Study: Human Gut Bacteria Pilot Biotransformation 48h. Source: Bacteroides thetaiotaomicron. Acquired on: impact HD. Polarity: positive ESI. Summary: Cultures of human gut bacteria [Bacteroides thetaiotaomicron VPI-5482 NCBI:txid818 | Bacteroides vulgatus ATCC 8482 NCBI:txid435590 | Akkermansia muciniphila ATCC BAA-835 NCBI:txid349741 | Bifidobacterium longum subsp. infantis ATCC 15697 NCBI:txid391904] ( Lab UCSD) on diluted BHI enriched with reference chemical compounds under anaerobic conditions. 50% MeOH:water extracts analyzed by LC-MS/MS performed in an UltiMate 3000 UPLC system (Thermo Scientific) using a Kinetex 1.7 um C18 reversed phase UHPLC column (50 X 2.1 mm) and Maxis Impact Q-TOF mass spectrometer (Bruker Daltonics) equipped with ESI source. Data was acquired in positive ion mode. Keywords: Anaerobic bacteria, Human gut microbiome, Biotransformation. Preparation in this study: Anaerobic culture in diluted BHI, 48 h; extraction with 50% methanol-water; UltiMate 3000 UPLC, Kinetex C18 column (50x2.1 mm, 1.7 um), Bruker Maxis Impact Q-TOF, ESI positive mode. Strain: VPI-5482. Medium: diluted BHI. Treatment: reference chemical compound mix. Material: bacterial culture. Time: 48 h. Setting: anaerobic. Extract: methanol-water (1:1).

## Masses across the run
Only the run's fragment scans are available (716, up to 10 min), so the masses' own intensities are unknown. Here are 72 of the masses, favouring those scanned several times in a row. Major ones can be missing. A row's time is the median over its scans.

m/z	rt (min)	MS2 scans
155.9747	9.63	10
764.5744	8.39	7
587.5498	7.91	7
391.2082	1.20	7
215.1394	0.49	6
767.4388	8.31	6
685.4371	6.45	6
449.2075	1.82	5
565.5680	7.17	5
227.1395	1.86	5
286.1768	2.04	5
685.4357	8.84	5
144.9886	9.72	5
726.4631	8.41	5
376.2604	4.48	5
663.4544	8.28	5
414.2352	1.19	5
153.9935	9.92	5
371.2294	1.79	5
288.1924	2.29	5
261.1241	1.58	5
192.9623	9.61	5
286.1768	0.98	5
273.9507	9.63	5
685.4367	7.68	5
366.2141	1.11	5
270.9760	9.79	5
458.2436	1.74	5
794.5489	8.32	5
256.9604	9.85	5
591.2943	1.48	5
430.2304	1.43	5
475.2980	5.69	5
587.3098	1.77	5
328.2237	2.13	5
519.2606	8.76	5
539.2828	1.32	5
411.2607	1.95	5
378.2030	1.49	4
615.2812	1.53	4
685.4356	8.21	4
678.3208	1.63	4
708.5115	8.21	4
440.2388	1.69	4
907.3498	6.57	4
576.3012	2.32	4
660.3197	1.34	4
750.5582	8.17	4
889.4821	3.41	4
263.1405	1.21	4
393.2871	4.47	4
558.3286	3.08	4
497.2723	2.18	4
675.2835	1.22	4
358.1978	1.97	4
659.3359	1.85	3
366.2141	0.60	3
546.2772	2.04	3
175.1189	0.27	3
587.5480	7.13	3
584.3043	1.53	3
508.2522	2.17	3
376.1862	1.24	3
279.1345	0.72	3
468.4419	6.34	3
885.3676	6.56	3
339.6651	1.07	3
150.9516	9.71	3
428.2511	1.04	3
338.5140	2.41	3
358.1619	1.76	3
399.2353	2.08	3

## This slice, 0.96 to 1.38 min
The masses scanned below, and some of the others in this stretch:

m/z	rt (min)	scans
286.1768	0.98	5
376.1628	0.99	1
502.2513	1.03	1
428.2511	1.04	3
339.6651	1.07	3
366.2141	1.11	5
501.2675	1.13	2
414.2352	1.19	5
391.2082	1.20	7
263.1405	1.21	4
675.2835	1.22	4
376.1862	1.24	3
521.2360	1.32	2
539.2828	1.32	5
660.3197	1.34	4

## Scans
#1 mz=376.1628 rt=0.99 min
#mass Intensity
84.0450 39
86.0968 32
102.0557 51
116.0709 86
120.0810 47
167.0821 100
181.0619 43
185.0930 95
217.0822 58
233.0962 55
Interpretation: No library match. Candidate ion formulas, none certain: C17H22N5O5+ 0.10. Small ions: 167.0821 C8H11N2O2+, 120.0810 C8H10N+, 116.0709 C5H10NO2+, 102.0557 C4H8NO2+, 84.0450 C4H6NO+.

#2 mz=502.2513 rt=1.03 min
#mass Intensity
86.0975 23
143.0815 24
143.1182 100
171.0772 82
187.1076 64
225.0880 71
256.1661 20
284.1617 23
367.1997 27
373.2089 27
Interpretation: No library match. Formula: undetermined. Losses from the precursor: C5H7NO3 to 373.2089. Small ions: 171.0772 C7H11N2O3+, 143.1182 C7H15N2O+, 143.0815 C6H11N2O2+.

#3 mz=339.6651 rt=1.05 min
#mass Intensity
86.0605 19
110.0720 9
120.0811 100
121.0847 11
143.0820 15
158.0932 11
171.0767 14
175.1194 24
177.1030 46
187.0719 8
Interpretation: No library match. Formula: undetermined. Small ions: 120.0811 C8H10N+, 86.0605 C4H8NO+.

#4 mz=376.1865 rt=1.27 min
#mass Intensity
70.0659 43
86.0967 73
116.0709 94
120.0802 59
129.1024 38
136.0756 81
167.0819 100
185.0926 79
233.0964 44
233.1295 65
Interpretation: [M+H]+ of C19H25N3O5; a weak lead is Pro-Tyr-Pro, O=C(NC(Cc1ccc(O)cc1)C(=O)N1CCCC1C(=O)O)C1CCCN1 or something close to it. This scan alone may not settle the call.
Possible structures for C19H25N3O5 [M+H]+ (probability):
- Pro-Tyr-Pro, O=C(NC(Cc1ccc(O)cc1)C(=O)N1CCCC1C(=O)O)C1CCCN1 (23%)
- Tyr-Pro-Pro, NC(Cc1ccc(O)cc1)C(=O)N1CCCC1C(=O)N1CCCC1C(=O)O (3%)
- not listed (74%)

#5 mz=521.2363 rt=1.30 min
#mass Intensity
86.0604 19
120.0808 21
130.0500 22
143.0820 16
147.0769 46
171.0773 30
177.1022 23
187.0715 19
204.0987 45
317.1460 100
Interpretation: Ion C23H33N6O8+, likely [M+H]+ of C23H32N6O8; structure open.
Possible structures for C23H32N6O8 [M+H]+ (probability):
- NCC(=O)NC(Cc1ccccc1)C(=O)N1CC(O)CC1C(=O)NCC(=O)NC(CCC(N)=O)C(=O)O (in silico) (21%)
- not listed (79%)

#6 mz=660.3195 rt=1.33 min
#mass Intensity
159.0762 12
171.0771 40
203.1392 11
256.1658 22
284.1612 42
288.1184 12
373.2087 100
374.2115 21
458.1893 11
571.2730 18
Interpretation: Peaks explained: 571.2730 C24H39N6O10+, 458.1893 C18H28N5O9+, 284.1612 C13H22N3O4+, 256.1658 C12H22N3O3+, 171.0771 C7H11N2O3+, 159.0762 C6H11N2O3+. Tentative composition C27H46N7O12+.

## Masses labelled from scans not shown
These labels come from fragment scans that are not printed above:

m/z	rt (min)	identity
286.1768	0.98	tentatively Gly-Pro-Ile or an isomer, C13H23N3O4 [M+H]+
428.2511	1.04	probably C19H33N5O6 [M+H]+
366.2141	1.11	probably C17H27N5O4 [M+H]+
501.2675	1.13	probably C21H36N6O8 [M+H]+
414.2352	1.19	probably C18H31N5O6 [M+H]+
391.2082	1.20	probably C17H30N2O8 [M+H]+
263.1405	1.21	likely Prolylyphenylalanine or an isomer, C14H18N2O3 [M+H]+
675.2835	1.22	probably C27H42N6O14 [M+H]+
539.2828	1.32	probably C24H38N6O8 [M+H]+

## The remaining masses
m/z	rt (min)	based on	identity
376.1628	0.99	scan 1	unknown
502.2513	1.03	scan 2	unknown
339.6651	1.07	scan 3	unknown
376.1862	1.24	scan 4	tentatively Pro-Tyr-Pro or an isomer, C19H25N3O5 [M+H]+
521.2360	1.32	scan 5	probably C23H32N6O8 [M+H]+
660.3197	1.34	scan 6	tentatively C27H46N7O12+